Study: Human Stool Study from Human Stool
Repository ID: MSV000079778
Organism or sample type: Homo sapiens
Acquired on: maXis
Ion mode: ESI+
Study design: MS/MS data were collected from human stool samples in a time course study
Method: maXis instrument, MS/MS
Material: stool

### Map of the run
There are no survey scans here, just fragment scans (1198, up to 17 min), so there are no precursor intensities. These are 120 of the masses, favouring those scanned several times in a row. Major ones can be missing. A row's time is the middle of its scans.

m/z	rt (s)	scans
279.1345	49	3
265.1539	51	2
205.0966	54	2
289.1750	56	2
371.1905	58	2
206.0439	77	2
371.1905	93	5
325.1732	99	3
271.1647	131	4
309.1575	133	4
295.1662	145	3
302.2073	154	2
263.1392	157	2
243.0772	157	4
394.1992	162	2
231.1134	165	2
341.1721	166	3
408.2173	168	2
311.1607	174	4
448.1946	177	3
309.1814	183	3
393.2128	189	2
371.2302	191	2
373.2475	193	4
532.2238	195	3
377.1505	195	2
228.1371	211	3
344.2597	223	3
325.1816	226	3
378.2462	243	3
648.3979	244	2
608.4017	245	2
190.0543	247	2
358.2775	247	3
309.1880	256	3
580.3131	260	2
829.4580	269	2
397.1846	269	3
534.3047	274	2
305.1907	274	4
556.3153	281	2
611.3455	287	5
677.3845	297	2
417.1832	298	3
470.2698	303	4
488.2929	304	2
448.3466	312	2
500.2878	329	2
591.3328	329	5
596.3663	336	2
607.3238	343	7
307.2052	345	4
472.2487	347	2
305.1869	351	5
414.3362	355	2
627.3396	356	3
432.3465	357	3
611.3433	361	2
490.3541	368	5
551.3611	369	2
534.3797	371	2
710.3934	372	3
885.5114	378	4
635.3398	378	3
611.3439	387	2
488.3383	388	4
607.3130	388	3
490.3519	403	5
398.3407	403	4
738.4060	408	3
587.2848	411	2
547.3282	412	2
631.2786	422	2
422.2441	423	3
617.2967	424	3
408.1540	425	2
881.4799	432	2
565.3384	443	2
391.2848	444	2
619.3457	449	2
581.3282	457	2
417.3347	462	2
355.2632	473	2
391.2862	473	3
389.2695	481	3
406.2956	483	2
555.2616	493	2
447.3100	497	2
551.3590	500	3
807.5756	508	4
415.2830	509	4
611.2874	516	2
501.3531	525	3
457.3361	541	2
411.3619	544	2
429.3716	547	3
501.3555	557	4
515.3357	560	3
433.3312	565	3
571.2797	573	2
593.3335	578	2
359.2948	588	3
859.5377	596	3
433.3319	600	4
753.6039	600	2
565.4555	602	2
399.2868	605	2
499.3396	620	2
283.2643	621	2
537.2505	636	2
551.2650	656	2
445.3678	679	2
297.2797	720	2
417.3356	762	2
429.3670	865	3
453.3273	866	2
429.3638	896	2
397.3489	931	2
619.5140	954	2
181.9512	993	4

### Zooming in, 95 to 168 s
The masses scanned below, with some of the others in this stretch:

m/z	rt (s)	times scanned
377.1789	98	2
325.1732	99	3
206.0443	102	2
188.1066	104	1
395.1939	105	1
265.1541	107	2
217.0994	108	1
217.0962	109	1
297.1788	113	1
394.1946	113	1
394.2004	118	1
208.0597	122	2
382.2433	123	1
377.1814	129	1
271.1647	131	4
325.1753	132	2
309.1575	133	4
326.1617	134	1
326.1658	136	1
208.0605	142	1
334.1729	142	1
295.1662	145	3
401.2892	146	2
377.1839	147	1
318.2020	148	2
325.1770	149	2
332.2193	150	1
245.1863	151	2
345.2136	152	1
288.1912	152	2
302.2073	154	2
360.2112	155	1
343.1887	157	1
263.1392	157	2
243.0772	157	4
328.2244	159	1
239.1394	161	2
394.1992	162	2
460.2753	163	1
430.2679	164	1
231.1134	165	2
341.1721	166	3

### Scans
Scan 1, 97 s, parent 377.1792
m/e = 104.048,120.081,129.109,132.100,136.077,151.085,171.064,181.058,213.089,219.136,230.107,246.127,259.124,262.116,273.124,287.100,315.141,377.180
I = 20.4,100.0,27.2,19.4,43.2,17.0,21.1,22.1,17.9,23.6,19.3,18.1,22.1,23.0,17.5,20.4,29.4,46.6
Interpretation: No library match. No formula scored well. By mass alone: 120.081 C8H10N+.

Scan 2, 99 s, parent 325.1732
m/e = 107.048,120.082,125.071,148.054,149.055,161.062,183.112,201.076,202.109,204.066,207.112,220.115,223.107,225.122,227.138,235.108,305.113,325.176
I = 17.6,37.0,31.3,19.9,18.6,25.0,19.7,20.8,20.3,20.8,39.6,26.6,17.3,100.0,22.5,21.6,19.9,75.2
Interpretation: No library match. No formula scored well. By mass alone: 120.082 C8H10N+.

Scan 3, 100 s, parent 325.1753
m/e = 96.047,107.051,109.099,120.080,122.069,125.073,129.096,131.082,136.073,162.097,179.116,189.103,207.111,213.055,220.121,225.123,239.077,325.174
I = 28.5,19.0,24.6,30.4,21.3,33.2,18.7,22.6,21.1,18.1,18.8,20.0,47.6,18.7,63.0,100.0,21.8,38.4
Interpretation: Ion formula probably C16H25N2O5+. The call may need more than this one scan. Confidence 0.70.
Peak formulas, by exact mass:
  m/z 325.174 precursor
  m/z 239.077 C11H13NO5+•
  m/z 225.123 C11H17N2O3+
  m/z 220.121 C12H16N2O2+•
  m/z 189.103 C11H13N2O+
  m/z 179.116 C10H15N2O+
  m/z 131.082 C5H11N2O2+
  m/z 120.080 C8H10N+

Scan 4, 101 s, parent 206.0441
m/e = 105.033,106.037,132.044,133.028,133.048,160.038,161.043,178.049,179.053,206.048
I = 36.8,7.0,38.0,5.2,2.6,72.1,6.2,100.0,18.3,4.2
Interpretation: Tentative: xanthurenic acid (C10H7NO4, [M+H]+), O=C(O)c1cc(O)c2cccc(O)c2n1, or a close isomer. Belongs to Organoheterocyclic compounds / Quinolines and derivatives.
Peak formulas, by exact mass:
  m/z 178.049 C9H8NO3+
  m/z 160.038 C9H6NO2+
  m/z 132.044 C8H6NO+

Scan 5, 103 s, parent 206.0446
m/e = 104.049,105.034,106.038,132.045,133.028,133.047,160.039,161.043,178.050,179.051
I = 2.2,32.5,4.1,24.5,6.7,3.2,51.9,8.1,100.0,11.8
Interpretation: [M+H]+ of C10H7NO4. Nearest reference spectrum xanthurenic acid, O=C(O)c1cc(O)c2cccc(O)c2n1; the fit is partial, so an isomer is as likely. The spectrum does not separate it from 6-hydroxykynurenic acid (O=C(O)c1cc(=O)c2cc(O)ccc2[nH]1). (Organoheterocyclic compounds > Quinolines and derivatives).
Peak formulas, by exact mass:
  m/z 178.050 C9H8NO3+
  m/z 160.039 C9H6NO2+
  m/z 132.045 C8H6NO+
  m/z 104.049 C7H6N+

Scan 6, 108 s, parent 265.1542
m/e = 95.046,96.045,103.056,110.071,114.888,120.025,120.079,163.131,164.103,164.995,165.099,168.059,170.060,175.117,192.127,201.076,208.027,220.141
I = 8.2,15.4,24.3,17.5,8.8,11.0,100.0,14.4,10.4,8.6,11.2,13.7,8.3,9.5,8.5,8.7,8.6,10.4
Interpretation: Ion formula probably C14H21N2O3+. Confidence 0.57.
Peak formulas, by exact mass:
  m/z 170.060 C11H8NO+
  m/z 96.045 C5H6NO+

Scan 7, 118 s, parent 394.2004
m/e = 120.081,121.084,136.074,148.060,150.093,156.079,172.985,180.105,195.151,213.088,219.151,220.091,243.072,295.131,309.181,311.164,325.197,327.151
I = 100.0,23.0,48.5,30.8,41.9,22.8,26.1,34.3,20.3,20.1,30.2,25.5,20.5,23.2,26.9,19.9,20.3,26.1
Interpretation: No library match. No formula scored well. By mass alone: 120.081 C8H10N+.

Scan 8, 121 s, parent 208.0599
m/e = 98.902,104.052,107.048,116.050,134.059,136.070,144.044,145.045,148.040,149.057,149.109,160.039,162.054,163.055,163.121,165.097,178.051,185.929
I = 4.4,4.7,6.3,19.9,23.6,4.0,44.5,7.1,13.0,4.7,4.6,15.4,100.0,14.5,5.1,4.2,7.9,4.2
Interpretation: Ion C10H10NO4+, likely [M+H]+ of C10H9NO4; structure open. Confidence 0.94. Class: Indoles and derivatives.
Peak formulas, by exact mass:
  m/z 178.051 C9H8NO3+
  m/z 162.054 C9H8NO2+
  m/z 160.039 C9H6NO2+
  m/z 148.040 C8H6NO2+
  m/z 144.044 C9H6NO+
  m/z 134.059 C8H8NO+
  m/z 116.050 C8H6N+
  m/z 107.048 C7H7O+
Structure candidates for C10H9NO4 [M+H]+, most likely first:
  2-(7-hydroxy-2-oxo-1,3-dihydroindol-3-yl)acetic acid, O=C(O)CC1C(=O)Nc2c(O)cccc21 0.14
  2-(6-hydroxy-2-oxo-1,3-dihydroindol-3-yl)acetic acid, O=C(O)CC1C(=O)Nc2cc(O)ccc21 0.05
  2-(5-hydroxy-2-oxo-1,3-dihydroindol-3-yl)acetic acid, O=C(O)CC1C(=O)Nc2ccc(O)cc21 (in silico) 0.03
  none of these 0.78

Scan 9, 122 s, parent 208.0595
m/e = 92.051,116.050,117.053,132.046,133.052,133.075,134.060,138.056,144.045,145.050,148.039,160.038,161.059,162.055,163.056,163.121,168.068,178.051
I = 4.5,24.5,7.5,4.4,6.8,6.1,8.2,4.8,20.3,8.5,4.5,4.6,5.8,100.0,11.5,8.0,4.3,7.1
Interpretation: Ion C10H10NO4+, likely [M+H]+ of C10H9NO4; structure open. Confidence 0.92. Class: Indoles and derivatives.
Peak formulas, by exact mass:
  m/z 162.055 C9H8NO2+
  m/z 160.038 C9H6NO2+
  m/z 148.039 C8H6NO2+
  m/z 144.045 C9H6NO+
  m/z 138.056 C7H8NO2+
  m/z 134.060 C8H8NO+
  m/z 116.050 C8H6N+
Structure candidates for C10H9NO4 [M+H]+, most likely first:
  2-(7-hydroxy-2-oxo-1,3-dihydroindol-3-yl)acetic acid, O=C(O)CC1C(=O)Nc2c(O)cccc21 0.14
  2-(6-hydroxy-2-oxo-1,3-dihydroindol-3-yl)acetic acid, O=C(O)CC1C(=O)Nc2cc(O)ccc21 0.05
  2-(5-hydroxy-2-oxo-1,3-dihydroindol-3-yl)acetic acid, O=C(O)CC1C(=O)Nc2ccc(O)cc21 (in silico) 0.03
  none of these 0.78

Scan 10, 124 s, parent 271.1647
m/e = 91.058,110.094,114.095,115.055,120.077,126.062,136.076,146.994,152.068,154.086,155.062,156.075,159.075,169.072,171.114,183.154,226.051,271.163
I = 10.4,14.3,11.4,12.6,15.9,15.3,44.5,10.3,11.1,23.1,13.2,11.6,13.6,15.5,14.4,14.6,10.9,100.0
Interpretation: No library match. Ranked ion formulas (unconfirmed): C13H23N2O4+ 0.14.

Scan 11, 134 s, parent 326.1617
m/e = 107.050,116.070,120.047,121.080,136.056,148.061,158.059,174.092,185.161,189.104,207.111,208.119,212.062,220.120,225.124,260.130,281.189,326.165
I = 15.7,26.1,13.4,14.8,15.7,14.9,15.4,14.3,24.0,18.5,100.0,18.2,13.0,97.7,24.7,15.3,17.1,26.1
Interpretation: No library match. No formula scored well. By mass alone: 116.070 C5H10NO2+, 107.050 C7H7O+.

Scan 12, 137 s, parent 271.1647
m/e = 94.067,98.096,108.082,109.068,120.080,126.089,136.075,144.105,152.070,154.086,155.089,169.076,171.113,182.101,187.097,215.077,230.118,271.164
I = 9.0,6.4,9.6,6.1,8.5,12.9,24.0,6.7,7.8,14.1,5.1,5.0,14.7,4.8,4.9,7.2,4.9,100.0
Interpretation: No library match. Ranked ion formulas (unconfirmed): C13H23N2O4+ 0.69. The first would be C13H22N2O4 as [M+H]+. Under C13H23N2O4+: assigned product ions: 187.097 C9H15O4+, 171.113 C8H15N2O2+, 169.076 C11H9N2+, 154.086 C8H12NO2+, 152.070 C8H10NO2+, 136.075 C8H10NO+, 120.080 C8H10N+, 108.082 C7H10N+, 98.096 C6H12N+.

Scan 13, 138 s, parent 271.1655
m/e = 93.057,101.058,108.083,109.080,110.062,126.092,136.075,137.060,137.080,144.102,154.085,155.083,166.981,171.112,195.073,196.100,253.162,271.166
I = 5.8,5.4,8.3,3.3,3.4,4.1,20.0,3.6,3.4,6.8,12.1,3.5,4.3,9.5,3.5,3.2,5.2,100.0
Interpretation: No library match. No formula scored well. By mass alone: 126.092 C7H12NO+.

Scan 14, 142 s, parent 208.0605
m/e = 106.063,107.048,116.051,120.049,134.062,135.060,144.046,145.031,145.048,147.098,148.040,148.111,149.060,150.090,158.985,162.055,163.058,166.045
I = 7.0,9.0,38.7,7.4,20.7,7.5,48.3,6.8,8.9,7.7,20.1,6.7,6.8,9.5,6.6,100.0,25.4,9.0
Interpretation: Ion formula probably C10H10NO4+. The call may need more than this one scan. Confidence 0.65.
Peak formulas, by exact mass:
  m/z 162.055 C9H8NO2+
  m/z 149.060 C9H9O2+
  m/z 148.040 C8H6NO2+
  m/z 116.051 C8H6N+
  m/z 107.048 C7H7O+
Structure candidates for C10H9NO4 [M+H]+, most likely first:
  2-(7-hydroxy-2-oxo-1,3-dihydroindol-3-yl)acetic acid, O=C(O)CC1C(=O)Nc2c(O)cccc21 0.07
  2-(6-hydroxy-2-oxo-1,3-dihydroindol-3-yl)acetic acid, O=C(O)CC1C(=O)Nc2cc(O)ccc21 0.03
  none of these 0.90

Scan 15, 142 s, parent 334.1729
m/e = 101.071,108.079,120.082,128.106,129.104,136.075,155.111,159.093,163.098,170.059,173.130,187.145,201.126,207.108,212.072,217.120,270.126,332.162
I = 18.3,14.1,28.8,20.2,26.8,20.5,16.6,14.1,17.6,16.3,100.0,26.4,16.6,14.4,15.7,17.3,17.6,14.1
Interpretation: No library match. No formula scored well. By mass alone: 120.082 C8H10N+, 101.071 C4H9N2O+.

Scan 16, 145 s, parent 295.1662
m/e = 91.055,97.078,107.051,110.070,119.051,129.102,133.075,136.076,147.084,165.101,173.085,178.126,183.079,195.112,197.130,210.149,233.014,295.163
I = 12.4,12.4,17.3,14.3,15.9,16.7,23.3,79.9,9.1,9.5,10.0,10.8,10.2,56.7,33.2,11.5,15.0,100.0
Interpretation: Ion C15H23N2O4+, likely [M+H]+ of C15H22N2O4; structure open. Confidence 0.75. Class: Carboxylic acids and derivatives.
Peak formulas, by exact mass:
  m/z 210.149 C12H20NO2+
  m/z 195.112 C10H15N2O2+
  m/z 183.079 C13H11O+
  m/z 165.101 C9H13N2O+
  m/z 136.076 C8H10NO+
  m/z 133.075 C8H9N2+
  m/z 129.102 C6H13N2O+
  m/z 91.055 C7H7+
Structure candidates for C15H22N2O4 [M+H]+, most likely first:
  2-(6-aminohexanoylamino)-3-(4-hydroxyphenyl)propanoic acid, NCCCCCC(=O)NC(Cc1ccc(O)cc1)C(=O)O 0.09
  H-Tyr-Ile-OH, CCC(C)C(NC(=O)C(N)Cc1ccc(O)cc1)C(=O)O 0.04
  none of these 0.87

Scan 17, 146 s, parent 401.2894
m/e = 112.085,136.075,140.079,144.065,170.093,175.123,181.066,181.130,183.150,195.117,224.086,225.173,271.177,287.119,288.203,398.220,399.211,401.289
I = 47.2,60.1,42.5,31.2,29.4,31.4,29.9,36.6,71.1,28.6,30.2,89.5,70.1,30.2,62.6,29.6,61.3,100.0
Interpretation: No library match. No formula scored well. By mass alone: 144.065 C6H10NO3+.

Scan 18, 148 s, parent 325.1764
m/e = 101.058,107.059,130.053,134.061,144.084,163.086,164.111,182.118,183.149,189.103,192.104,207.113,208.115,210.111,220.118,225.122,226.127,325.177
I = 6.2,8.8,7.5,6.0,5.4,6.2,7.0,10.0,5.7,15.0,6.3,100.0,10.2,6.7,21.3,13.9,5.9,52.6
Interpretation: Ion formula probably C16H25N2O5+. A better scan would help confirm this. Confidence 0.80.
Peak formulas, by exact mass:
  m/z 325.177 precursor
  m/z 225.122 C11H17N2O3+
  m/z 220.118 C9H18NO5+
  m/z 210.111 C11H16NO3+
  m/z 207.113 C11H15N2O2+
  m/z 189.103 C11H13N2O+
  m/z 183.149 C10H19N2O+
  m/z 182.118 C10H16NO2+
  m/z 163.086 C9H11N2O+
  m/z 134.061 C8H8NO+
  m/z 107.059 C6H7N2+

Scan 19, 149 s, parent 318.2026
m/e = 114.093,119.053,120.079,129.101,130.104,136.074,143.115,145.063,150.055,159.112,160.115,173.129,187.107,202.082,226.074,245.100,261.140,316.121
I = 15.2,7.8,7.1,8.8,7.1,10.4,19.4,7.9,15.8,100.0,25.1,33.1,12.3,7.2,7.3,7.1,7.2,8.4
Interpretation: Ion C14H28N3O5+, likely [M+H]+ of C14H27N3O5; structure open. Confidence 0.77. Class: Carboxylic acids and derivatives.
Peak formulas, by exact mass:
  m/z 202.082 C7H12N3O4+
  m/z 187.107 C8H15N2O3+
  m/z 173.129 C8H17N2O2+
  m/z 159.112 C7H15N2O2+
  m/z 150.055 C8H8NO2+
  m/z 129.101 C6H13N2O+
  m/z 120.079 C8H10N+
Structure candidates for C14H27N3O5 [M+H]+, most likely first:
  Ser-Val-Leu, CC(C)CC(NC(=O)C(NC(=O)C(N)CO)C(C)C)C(=O)O 0.07
  Ser-Val-Ile, CCC(C)C(NC(=O)C(NC(=O)C(N)CO)C(C)C)C(=O)O 0.03
  none of these 0.90

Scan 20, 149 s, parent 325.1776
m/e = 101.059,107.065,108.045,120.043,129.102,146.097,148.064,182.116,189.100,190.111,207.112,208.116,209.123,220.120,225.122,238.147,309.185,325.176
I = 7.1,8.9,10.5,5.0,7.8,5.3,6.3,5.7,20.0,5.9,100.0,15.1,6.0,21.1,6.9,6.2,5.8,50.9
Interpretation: Ion formula probably C16H25N2O5+. A better scan would help confirm this. Confidence 0.76.
Peak formulas, by exact mass:
  m/z 325.176 precursor
  m/z 225.122 C11H17N2O3+
  m/z 220.120 C12H16N2O2+•
  m/z 207.112 C11H15N2O2+
  m/z 146.097 C10H12N+
  m/z 129.102 C6H13N2O+
  m/z 120.043 C7H6NO+
  m/z 108.045 C6H6NO+
  m/z 101.059 C5H9O2+

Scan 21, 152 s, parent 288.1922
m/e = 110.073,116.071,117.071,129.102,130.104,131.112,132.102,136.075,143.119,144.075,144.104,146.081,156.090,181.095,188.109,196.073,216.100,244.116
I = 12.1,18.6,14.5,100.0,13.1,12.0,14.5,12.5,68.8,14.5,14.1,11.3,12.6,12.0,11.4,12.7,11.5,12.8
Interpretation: Ion C13H26N3O4+, likely [M+H]+ of C13H25N3O4; structure open. Confidence 0.80.
Peak formulas, by exact mass:
  m/z 146.081 C6H12NO3+
  m/z 143.119 C7H15N2O+
  m/z 136.075 C8H10NO+
  m/z 132.102 C6H14NO2+
  m/z 129.102 C6H13N2O+
  m/z 117.071 C9H9+
  m/z 116.071 C5H10NO2+
Structure candidates for C13H25N3O4 [M+H]+, most likely first:
  Val-Gly-Ile, CCC(C)C(NC(=O)CNC(=O)C(N)C(C)C)C(=O)O 0.08
  Gly-Val-Ile, CCC(C)C(NC(=O)C(NC(=O)CN)C(C)C)C(=O)O 0.04
  Gly-Ile-Val, CCC(C)C(NC(=O)CN)C(=O)NC(C(=O)O)C(C)C 0.03
  none of these 0.85

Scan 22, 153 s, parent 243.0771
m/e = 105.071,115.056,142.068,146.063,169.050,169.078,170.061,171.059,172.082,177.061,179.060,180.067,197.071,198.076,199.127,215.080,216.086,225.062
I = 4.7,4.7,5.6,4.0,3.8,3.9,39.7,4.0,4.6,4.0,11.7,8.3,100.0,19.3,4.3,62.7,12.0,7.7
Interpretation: Ion C13H11N2O3+, likely [M+H]+ of C13H10N2O3; structure open. A better scan would help confirm this. Confidence 0.72.
Peak formulas, by exact mass:
  m/z 215.080 C12H11N2O2+
  m/z 197.071 C12H9N2O+
  m/z 179.060 C12H7N2+
  m/z 170.061 C11H8NO+

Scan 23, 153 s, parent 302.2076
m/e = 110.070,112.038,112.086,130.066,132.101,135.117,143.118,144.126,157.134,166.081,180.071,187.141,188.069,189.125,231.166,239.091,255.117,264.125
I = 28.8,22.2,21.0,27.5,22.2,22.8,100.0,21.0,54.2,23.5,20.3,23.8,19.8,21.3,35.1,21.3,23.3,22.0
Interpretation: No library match. No formula scored well. By mass alone: 157.134 C8H17N2O+, 135.117 C10H15+.

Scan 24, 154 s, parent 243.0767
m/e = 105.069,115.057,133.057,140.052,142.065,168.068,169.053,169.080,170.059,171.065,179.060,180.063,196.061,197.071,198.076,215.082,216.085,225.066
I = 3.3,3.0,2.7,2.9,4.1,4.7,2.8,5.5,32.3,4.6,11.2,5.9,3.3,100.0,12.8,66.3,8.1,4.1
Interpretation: Ion C13H11N2O3+, likely [M+H]+ of C13H10N2O3; structure open. Confidence 0.98.
Peak formulas, by exact mass:
  m/z 225.066 C13H9N2O2+
  m/z 215.082 C12H11N2O2+
  m/z 197.071 C12H9N2O+
  m/z 179.060 C12H7N2+
  m/z 170.059 C11H8NO+
  m/z 142.065 C10H8N+
Structure candidates for C13H10N2O3 [M+H]+, most likely first:
  Cc1nc(C(=O)O)cc2c1[nH]c1ccc(O)cc12 (in silico) 0.08
  5-(6-hydroxy-1H-indol-3-yl)-1H-pyrrole-2-carboxylic acid, O=C(O)c1ccc(-c2c[nH]c3cc(O)ccc23)[nH]1 0.04
  Cc1nc(C(=O)O)cc2c1[nH]c1cc(O)ccc12 (in silico) 0.03
  5-(4-hydroxy-1H-indol-3-yl)-1H-pyrrole-2-carboxylic acid, O=C(O)c1ccc(-c2c[nH]c3cccc(O)c23)[nH]1 0.03
  none of these 0.82

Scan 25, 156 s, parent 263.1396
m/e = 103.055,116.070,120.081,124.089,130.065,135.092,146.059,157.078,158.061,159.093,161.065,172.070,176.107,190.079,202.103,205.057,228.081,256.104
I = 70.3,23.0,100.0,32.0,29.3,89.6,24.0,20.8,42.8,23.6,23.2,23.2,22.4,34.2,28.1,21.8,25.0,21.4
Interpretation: Ion formula probably C14H19N2O3+. Some main peaks are unassigned, so the spectrum may be mixed.

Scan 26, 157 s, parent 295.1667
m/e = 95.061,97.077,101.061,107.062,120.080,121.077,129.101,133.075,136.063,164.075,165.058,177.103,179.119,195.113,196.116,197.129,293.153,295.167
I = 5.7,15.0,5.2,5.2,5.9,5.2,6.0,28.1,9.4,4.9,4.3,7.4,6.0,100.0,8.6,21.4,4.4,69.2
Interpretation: Ion formula probably C15H23N2O4+. A better scan would help confirm this. Confidence 0.89.
Peak formulas, by exact mass:
  m/z 295.167 precursor
  m/z 197.129 C10H17N2O2+
  m/z 195.113 C10H15N2O2+
  m/z 179.119 C10H15N2O+
  m/z 177.103 C10H13N2O+
  m/z 133.075 C8H9N2+
  m/z 129.101 C6H13N2O+
  m/z 121.077 C7H9N2+
  m/z 120.080 C8H10N+
  m/z 97.077 C5H9N2+
  m/z 95.061 C5H7N2+

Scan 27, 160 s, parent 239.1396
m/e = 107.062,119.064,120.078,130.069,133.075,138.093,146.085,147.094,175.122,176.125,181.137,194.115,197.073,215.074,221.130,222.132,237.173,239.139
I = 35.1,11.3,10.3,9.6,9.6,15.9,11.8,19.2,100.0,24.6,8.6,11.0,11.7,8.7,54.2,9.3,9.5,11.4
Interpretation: Ion formula probably C12H19N2O3+. A better scan would help confirm this.

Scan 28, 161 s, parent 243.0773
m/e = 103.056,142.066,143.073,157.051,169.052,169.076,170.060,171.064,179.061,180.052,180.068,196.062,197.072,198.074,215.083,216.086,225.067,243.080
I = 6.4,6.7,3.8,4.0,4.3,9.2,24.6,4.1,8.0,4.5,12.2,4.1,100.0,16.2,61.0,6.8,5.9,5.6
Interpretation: Ion C13H11N2O3+, likely [M+H]+ of C13H10N2O3; structure open. Confidence 0.97.
Peak formulas, by exact mass:
  m/z 197.072 C12H9N2O+
  m/z 180.068 C12H8N2+•
  m/z 179.061 C12H7N2+
  m/z 170.060 C11H8NO+
  m/z 169.076 C11H9N2+
  m/z 142.066 C10H8N+
Structure candidates for C13H10N2O3 [M+H]+, most likely first:
  Cc1nc(C(=O)O)cc2c1[nH]c1ccc(O)cc12 (in silico) 0.08
  5-(6-hydroxy-1H-indol-3-yl)-1H-pyrrole-2-carboxylic acid, O=C(O)c1ccc(-c2c[nH]c3cc(O)ccc23)[nH]1 0.04
  Cc1nc(C(=O)O)cc2c1[nH]c1cc(O)ccc12 (in silico) 0.03
  5-(4-hydroxy-1H-indol-3-yl)-1H-pyrrole-2-carboxylic acid, O=C(O)c1ccc(-c2c[nH]c3cccc(O)c23)[nH]1 0.03
  none of these 0.82

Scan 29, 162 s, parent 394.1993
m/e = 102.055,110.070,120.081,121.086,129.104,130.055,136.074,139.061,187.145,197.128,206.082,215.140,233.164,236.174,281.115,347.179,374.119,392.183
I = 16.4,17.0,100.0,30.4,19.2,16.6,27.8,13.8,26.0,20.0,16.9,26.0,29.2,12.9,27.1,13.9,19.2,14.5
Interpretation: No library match. No formula scored well. By mass alone: 120.081 C8H10N+, 102.055 C4H8NO2+.

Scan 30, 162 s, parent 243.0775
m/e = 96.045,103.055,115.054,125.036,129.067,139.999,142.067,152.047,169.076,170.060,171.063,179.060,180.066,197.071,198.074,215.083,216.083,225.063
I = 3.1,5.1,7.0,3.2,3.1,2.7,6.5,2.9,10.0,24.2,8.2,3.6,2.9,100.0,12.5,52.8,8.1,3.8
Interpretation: Ion C13H11N2O3+, likely [M+H]+ of C13H10N2O3; structure open. Confidence 0.98.
Peak formulas, by exact mass:
  m/z 215.083 C12H11N2O2+
  m/z 197.071 C12H9N2O+
  m/z 170.060 C11H8NO+
  m/z 169.076 C11H9N2+
  m/z 115.054 C9H7+
  m/z 103.055 C8H7+
Structure candidates for C13H10N2O3 [M+H]+, most likely first:
  Cc1nc(C(=O)O)cc2c1[nH]c1ccc(O)cc12 (in silico) 0.08
  5-(6-hydroxy-1H-indol-3-yl)-1H-pyrrole-2-carboxylic acid, O=C(O)c1ccc(-c2c[nH]c3cc(O)ccc23)[nH]1 0.04
  Cc1nc(C(=O)O)cc2c1[nH]c1cc(O)ccc12 (in silico) 0.03
  5-(4-hydroxy-1H-indol-3-yl)-1H-pyrrole-2-carboxylic acid, O=C(O)c1ccc(-c2c[nH]c3cccc(O)c23)[nH]1 0.03
  none of these 0.82

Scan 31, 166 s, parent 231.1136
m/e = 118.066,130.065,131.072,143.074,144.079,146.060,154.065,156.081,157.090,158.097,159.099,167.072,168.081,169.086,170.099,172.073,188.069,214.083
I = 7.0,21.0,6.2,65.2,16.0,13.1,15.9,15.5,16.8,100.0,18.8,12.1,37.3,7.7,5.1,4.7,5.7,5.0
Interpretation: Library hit: Tetrahydroharman-3-carboxylic acid; C13H14N2O2; [M+H]+; CC1NC(C(=O)O)Cc2c1[nH]c1ccccc21. Class: Alkaloids and derivatives / Harmala alkaloids.
Peak formulas, by exact mass:
  m/z 188.069 C11H10NO2+
  m/z 168.081 C12H10N+
  m/z 167.072 C12H9N+•
  m/z 158.097 C11H12N+
  m/z 156.081 C11H10N+
  m/z 154.065 C11H8N+
  m/z 146.060 C9H8NO+
  m/z 143.074 C10H9N+•
  m/z 130.065 C9H8N+ indolylmethyl (quinolinium)
  m/z 118.066 C8H8N+

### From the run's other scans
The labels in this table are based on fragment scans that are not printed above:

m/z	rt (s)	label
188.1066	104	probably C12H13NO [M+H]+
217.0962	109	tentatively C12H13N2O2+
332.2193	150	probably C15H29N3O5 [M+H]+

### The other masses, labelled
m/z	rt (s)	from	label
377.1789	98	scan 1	unlabelled
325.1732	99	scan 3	tentatively C16H25N2O5+
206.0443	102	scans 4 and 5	tentatively xanthurenic acid or an isomer, C10H7NO4 [M+H]+
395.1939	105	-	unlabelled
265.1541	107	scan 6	tentatively C14H21N2O3+
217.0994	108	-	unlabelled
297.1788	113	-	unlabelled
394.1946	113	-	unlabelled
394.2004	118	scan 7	unlabelled
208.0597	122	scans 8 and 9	probably C10H9NO4 [M+H]+
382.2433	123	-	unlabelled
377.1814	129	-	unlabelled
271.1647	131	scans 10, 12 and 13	unlabelled
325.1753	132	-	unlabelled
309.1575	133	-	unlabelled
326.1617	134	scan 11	unlabelled
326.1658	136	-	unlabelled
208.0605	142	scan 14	tentatively C10H10NO4+
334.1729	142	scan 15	unlabelled
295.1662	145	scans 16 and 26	probably C15H22N2O4 [M+H]+
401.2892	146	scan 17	unlabelled
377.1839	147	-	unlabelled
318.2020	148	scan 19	probably C14H27N3O5 [M+H]+
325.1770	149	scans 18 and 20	tentatively C16H25N2O5+
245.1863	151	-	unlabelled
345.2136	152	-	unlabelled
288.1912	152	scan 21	probably C13H25N3O4 [M+H]+
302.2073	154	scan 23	unlabelled
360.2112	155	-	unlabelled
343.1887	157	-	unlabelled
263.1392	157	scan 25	tentatively C14H19N2O3+ (the spectrum may be mixed)
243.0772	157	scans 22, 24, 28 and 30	probably C13H10N2O3 [M+H]+
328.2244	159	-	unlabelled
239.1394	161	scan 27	tentatively C12H19N2O3+
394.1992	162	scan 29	unlabelled
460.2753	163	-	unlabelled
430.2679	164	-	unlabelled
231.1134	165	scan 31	putatively Tetrahydroharman-3-carboxylic acid, C13H14N2O2 [M+H]+
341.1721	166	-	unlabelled